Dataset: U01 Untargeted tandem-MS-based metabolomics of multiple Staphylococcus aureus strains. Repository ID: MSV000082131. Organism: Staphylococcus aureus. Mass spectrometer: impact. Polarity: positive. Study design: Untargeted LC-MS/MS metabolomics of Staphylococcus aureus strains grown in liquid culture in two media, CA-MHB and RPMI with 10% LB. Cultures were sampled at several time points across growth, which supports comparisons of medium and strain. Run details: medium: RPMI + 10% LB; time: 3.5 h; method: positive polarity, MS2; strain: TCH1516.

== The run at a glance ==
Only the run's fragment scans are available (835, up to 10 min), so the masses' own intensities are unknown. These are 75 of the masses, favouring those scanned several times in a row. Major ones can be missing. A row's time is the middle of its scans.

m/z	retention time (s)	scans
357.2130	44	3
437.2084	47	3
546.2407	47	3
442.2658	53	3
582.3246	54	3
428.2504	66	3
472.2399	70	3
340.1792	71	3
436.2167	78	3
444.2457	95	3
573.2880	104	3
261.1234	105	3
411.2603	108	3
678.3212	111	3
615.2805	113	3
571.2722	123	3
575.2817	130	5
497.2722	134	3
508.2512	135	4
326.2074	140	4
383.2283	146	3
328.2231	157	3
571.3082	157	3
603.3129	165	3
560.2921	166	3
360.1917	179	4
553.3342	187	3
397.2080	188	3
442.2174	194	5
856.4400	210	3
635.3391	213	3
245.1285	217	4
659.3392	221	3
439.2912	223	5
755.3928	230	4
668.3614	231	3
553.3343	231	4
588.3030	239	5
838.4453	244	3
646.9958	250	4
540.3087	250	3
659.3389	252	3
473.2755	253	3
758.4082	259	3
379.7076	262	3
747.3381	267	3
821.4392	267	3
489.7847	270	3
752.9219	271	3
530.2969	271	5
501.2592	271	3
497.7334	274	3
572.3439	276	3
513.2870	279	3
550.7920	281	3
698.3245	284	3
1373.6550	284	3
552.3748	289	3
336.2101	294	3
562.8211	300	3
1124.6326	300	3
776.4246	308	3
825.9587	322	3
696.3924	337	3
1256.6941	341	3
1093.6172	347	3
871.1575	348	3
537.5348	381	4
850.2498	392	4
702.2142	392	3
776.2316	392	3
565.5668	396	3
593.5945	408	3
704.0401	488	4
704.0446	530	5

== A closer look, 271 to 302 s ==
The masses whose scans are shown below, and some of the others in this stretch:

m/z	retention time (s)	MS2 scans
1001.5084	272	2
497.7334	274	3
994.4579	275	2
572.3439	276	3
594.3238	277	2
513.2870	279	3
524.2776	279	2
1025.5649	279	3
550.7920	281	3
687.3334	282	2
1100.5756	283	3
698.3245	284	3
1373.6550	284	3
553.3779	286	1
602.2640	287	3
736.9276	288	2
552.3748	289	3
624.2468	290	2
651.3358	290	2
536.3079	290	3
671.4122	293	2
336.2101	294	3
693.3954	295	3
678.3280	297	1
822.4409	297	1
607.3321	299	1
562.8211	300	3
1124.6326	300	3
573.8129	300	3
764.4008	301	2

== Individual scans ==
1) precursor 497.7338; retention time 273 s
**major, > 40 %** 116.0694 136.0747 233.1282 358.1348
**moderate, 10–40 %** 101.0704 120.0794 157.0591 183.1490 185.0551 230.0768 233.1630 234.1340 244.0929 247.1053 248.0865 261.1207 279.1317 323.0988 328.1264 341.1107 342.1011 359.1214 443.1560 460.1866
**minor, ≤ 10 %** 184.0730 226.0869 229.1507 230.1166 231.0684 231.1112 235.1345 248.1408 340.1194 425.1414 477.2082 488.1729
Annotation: Small ions: 116.0694 C5H10NO2+, 101.0704 C4H9N2O+. Formula: undetermined. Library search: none.

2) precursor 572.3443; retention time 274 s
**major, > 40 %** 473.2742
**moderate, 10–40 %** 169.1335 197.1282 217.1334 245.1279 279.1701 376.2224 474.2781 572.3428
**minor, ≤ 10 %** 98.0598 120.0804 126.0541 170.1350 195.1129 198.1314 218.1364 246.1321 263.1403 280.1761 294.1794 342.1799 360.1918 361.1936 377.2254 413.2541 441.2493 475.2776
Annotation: Tentatively CC(C)CC(NC(=O)C(Cc1ccccc1)NC(=O)C1CCCN1C(=O)C1CCCN1C(=O)C(N)C(C)C)C(=O)O or a related isomer (C30H45N5O6, [M+H]+). Likely class: Polypeptides.
Peak formulas, by exact mass:
- 120.0804: C8H10N+
- 126.0541: C6H8NO2+
- 169.1335: C9H17N2O+
- 195.1129: C10H15N2O2+
- 197.1282: C10H17N2O2+
- 217.1334: C13H17N2O+
- 245.1279: C14H17N2O2+
- 279.1701: C15H23N2O3+
- 342.1799: C19H24N3O3+
- 360.1918: C19H26N3O4+
- 376.2224: C20H30N3O4+ (C10H16N2O2 lost)
- 473.2742: C25H37N4O5+ (C5H9NO lost)
- 572.3428: C30H46N5O6+ (precursor)

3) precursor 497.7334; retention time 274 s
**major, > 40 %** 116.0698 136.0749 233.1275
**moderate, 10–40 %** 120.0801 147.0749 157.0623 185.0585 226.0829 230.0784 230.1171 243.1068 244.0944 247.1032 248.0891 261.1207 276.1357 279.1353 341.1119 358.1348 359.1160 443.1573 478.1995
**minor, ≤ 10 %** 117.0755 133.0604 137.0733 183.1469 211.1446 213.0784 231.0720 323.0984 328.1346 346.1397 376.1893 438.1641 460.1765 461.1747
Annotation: Small ions: 147.0749 C5H11N2O3+, 116.0698 C5H10NO2+. Formula: undetermined. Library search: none.

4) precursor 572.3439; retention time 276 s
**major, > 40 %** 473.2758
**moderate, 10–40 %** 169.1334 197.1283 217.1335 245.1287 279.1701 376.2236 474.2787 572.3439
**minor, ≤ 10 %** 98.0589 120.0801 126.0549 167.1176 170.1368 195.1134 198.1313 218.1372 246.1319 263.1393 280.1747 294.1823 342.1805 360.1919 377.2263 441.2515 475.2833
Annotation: Tentatively CC(C)CC(NC(=O)C(Cc1ccccc1)NC(=O)C1CCCN1C(=O)C1CCCN1C(=O)C(N)C(C)C)C(=O)O or a related isomer (C30H45N5O6, [M+H]+). Likely class: Polypeptides.
Peak formulas, by exact mass:
- 120.0801: C8H10N+
- 126.0549: C6H8NO2+
- 169.1334: C9H17N2O+
- 195.1134: C10H15N2O2+
- 197.1283: C10H17N2O2+
- 217.1335: C13H17N2O+
- 245.1287: C14H17N2O2+
- 279.1701: C15H23N2O3+
- 342.1805: C19H24N3O3+
- 360.1919: C19H26N3O4+
- 473.2758: C25H37N4O5+ (C5H9NO lost)
- 572.3439: C30H46N5O6+ (precursor)

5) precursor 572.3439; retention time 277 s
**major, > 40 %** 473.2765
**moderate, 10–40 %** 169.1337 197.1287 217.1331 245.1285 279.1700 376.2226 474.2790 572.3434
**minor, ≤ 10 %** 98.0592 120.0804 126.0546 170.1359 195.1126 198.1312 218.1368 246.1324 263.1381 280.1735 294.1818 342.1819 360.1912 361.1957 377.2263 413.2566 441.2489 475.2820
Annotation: Tentatively CC(C)CC(NC(=O)C(Cc1ccccc1)NC(=O)C1CCCN1C(=O)C1CCCN1C(=O)C(N)C(C)C)C(=O)O or a related isomer (C30H45N5O6, [M+H]+). Likely class: Polypeptides.
Peak formulas, by exact mass:
- 120.0804: C8H10N+
- 126.0546: C6H8NO2+
- 169.1337: C9H17N2O+
- 195.1126: C10H15N2O2+
- 197.1287: C10H17N2O2+
- 217.1331: C13H17N2O+
- 245.1285: C14H17N2O2+
- 279.1700: C15H23N2O3+
- 342.1819: C19H24N3O3+
- 360.1912: C19H26N3O4+
- 376.2226: C20H30N3O4+ (C10H16N2O2 lost)
- 473.2765: C25H37N4O5+ (C5H9NO lost)
- 572.3434: C30H46N5O6+ (precursor)

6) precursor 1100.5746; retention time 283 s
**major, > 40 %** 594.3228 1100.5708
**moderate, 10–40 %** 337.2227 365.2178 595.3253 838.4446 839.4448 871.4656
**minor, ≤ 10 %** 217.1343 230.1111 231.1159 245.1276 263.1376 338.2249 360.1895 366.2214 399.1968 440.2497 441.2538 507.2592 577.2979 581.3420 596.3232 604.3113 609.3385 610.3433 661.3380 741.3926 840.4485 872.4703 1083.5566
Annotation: The ion is C55H78N11O13+. Likely class: Carboxylic acids and derivatives.
Peak formulas, by exact mass:
- 217.1343: C13H17N2O+
- 245.1276: C14H17N2O2+
- 1100.5708: C55H78N11O13+ (precursor)

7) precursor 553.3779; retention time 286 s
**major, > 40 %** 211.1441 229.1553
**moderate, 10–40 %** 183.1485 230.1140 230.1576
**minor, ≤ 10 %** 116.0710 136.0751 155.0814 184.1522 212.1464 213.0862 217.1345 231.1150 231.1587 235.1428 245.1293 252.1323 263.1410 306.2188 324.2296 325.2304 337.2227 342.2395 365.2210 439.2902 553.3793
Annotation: C28H50N5O6+; most likely C28H49N5O6 as [M+H]+. No structure assigned. What was isolated is the M+1 isotope of that ion.

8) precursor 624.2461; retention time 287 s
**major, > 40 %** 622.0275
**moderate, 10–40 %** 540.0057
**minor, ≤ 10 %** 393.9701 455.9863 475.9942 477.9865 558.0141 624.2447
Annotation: The ion is C29H39N5NaO7S+. This ion alone may not settle the call. Much of the strong signal is not assigned to this ion.

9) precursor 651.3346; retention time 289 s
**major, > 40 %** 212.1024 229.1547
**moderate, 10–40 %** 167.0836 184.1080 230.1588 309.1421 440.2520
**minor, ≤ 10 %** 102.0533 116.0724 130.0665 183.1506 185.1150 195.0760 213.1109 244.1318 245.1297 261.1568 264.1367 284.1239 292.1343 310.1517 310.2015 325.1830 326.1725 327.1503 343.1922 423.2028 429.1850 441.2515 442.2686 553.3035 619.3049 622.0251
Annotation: C30H47N6O10+; most likely C30H46N6O10 as [M+H]+. No structure assigned. This scan alone may not settle the call.
Peak formulas, by exact mass:
- 184.1080: C8H14N3O2+
- 195.0760: C9H11N2O3+
- 212.1024: C9H14N3O3+
- 229.1547: C11H21N2O3+
- 264.1367: C18H18NO+
- 284.1239: C12H18N3O5+
- 423.2028: C22H31O8+

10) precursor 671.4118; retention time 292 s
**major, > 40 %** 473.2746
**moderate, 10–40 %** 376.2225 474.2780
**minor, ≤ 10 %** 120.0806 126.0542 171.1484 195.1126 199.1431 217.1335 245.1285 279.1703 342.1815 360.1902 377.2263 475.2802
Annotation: Tentatively CC(C)CC(NC(=O)C(Cc1ccccc1)NC(=O)C1CCCN1C(=O)C1CCCN1C(=O)C(NC(=O)C(N)C(C)C)C(C)C)C(=O)O or a related isomer (C35H54N6O7, [M+H]+). Likely class: Polypeptides.
Peak formulas, by exact mass:
- 217.1335: C13H17N2O+
- 245.1285: C14H17N2O2+
- 279.1703: C15H23N2O3+
- 376.2225: C20H30N3O4+

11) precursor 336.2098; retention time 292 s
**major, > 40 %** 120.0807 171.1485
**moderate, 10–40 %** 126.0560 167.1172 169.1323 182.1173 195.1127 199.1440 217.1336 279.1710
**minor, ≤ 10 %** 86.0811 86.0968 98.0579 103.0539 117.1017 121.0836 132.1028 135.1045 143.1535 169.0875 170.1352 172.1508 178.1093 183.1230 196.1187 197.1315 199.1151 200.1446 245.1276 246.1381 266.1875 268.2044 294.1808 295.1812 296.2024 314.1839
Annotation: Small ions: 132.1028 C6H14NO2+, 126.0560 C6H8NO2+, 120.0807 C8H10N+, 103.0539 C8H7+, 86.0968 C5H12N+. Commonly read as 120.0807 (phenylalanine immonium), though other structures fit. Formula: undetermined. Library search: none.

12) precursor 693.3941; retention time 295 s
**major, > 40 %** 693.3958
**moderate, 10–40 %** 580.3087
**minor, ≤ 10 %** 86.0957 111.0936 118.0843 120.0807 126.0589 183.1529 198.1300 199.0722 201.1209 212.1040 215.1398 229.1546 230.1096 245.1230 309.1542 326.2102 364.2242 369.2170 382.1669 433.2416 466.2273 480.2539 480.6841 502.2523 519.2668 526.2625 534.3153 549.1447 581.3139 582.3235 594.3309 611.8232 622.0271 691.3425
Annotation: Appears at about the same time as scan 10, and together they fit one molecule, C35H54N6O7, as [M+H]+ there and [M+Na]+ here. So this ion is probably C35H54N6NaO7+.
Peak formulas, by exact mass:
- 86.0957: C5H12N+
- 120.0807: C8H10N+
- 201.1209: C7H18N2NaO3+
- 594.3309: C32H44N5O6+
- 693.3958: C35H54N6NaO7+ (precursor)

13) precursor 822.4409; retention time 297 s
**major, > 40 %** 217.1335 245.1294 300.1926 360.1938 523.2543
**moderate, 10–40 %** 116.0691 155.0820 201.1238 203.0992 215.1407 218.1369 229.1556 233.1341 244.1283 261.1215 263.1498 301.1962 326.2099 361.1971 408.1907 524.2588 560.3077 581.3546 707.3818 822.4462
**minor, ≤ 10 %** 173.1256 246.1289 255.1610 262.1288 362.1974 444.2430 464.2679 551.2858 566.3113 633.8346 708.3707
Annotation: C42H60N7O10+; most likely C42H59N7O10 as [M+H]+. No structure assigned.
Peak formulas, by exact mass:
- 155.0820: C7H11N2O2+
- 201.1238: C9H17N2O3+
- 217.1335: C13H17N2O+
- 229.1556: C11H21N2O3+
- 245.1294: C14H17N2O2+
- 822.4462: C42H60N7O10+ (precursor)
Chance of each structure for C42H59N7O10 [M+H]+:
- CC(C)CC(NC(=O)C(N)CO)C(=O)NC(C(=O)NC(Cc1ccc(O)cc1)C(=O)N1CCCC1C(=O)NC(Cc1ccccc1)C(=O)N1CCCC1C(=O)O)C(C)C (in silico): 0.11
- CCC(C)C(NC(=O)C(N)CO)C(=O)NC(C(=O)NC(Cc1ccc(O)cc1)C(=O)N1CCCC1C(=O)NC(Cc1ccccc1)C(=O)N1CCCC1C(=O)O)C(C)C (in silico): 0.04
- not listed: 0.85

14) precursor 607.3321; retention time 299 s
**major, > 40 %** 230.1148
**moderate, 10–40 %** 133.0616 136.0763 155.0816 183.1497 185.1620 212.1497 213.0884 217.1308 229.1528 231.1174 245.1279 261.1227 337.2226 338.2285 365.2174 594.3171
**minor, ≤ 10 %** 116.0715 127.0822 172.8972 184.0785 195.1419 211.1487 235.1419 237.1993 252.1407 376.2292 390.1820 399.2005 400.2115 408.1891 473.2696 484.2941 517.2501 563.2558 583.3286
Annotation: Small ions: 116.0715 C5H10NO2+. Formula: undetermined. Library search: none.

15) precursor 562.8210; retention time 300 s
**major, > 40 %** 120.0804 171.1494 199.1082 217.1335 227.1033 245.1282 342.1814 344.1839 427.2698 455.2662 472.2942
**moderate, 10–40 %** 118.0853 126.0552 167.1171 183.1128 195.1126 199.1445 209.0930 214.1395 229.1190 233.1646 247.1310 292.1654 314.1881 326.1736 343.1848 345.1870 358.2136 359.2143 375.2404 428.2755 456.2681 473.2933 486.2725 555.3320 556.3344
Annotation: Small ions: 120.0804 C8H10N+, 118.0853 C5H12NO2+. Commonly read as 120.0804 (phenylalanine immonium), though other structures fit. Formula: undetermined. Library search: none.

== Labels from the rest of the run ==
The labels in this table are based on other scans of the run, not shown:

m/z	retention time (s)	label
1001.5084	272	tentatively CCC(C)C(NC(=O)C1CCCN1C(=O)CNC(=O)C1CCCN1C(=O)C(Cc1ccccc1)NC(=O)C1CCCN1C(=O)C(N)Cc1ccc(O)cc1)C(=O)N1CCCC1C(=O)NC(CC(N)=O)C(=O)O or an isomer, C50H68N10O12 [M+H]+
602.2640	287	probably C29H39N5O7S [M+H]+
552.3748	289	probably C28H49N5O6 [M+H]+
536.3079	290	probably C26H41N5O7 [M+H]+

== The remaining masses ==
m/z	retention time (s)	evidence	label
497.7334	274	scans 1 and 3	unlabelled
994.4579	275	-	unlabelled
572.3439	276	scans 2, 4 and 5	tentatively CC(C)CC(NC(=O)C(Cc1ccccc1)NC(=O)C1CCCN1C(=O)C1CCCN1C(=O)C(N)C(C)C)C(=O)O or an isomer, C30H45N5O6 [M+H]+
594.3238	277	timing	probably [M+Na]+ of the molecule that gives 572.3439 (C30H45N5O6)
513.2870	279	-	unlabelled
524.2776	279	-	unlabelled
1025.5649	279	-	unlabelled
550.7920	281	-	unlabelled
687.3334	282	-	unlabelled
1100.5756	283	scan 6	C55H78N11O13+
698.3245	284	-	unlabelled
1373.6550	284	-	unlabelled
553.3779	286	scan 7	perhaps an isotope peak of C28H50N5O6+
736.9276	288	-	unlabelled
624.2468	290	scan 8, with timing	probably [M+Na]+ of the molecule that gives 602.2640 (C29H39N5O7S)
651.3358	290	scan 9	probably C30H46N6O10 [M+H]+
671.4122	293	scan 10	tentatively CC(C)CC(NC(=O)C(Cc1ccccc1)NC(=O)C1CCCN1C(=O)C1CCCN1C(=O)C(NC(=O)C(N)C(C)C)C(C)C)C(=O)O or an isomer, C35H54N6O7 [M+H]+
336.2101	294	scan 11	unlabelled
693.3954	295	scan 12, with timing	probably [M+Na]+ of the molecule that gives 671.4122 (C35H54N6O7)
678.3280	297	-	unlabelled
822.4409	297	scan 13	probably C42H59N7O10 [M+H]+
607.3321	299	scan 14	unlabelled
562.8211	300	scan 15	unlabelled
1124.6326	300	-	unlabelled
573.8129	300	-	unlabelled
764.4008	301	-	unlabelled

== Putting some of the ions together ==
- At 276 s, 2 masses probably come from one molecule, tentatively CC(C)CC(NC(=O)C(Cc1ccccc1)NC(=O)C1CCCN1C(=O)C1CCCN1C(=O)C(N)C(C)C)C(=O)O or an isomer (C30H45N5O6): 572.3439 [M+H]+ and 594.3238 [M+Na]+.
- At 287 s, 2 masses probably come from one molecule, C29H39N5O7S: 602.2640 [M+H]+ and 624.2468 [M+Na]+.
- At 293 s, 2 masses probably come from one molecule, tentatively CC(C)CC(NC(=O)C(Cc1ccccc1)NC(=O)C1CCCN1C(=O)C1CCCN1C(=O)C(NC(=O)C(N)C(C)C)C(C)C)C(=O)O or an isomer (C35H54N6O7): 671.4122 [M+H]+ and 693.3954 [M+Na]+.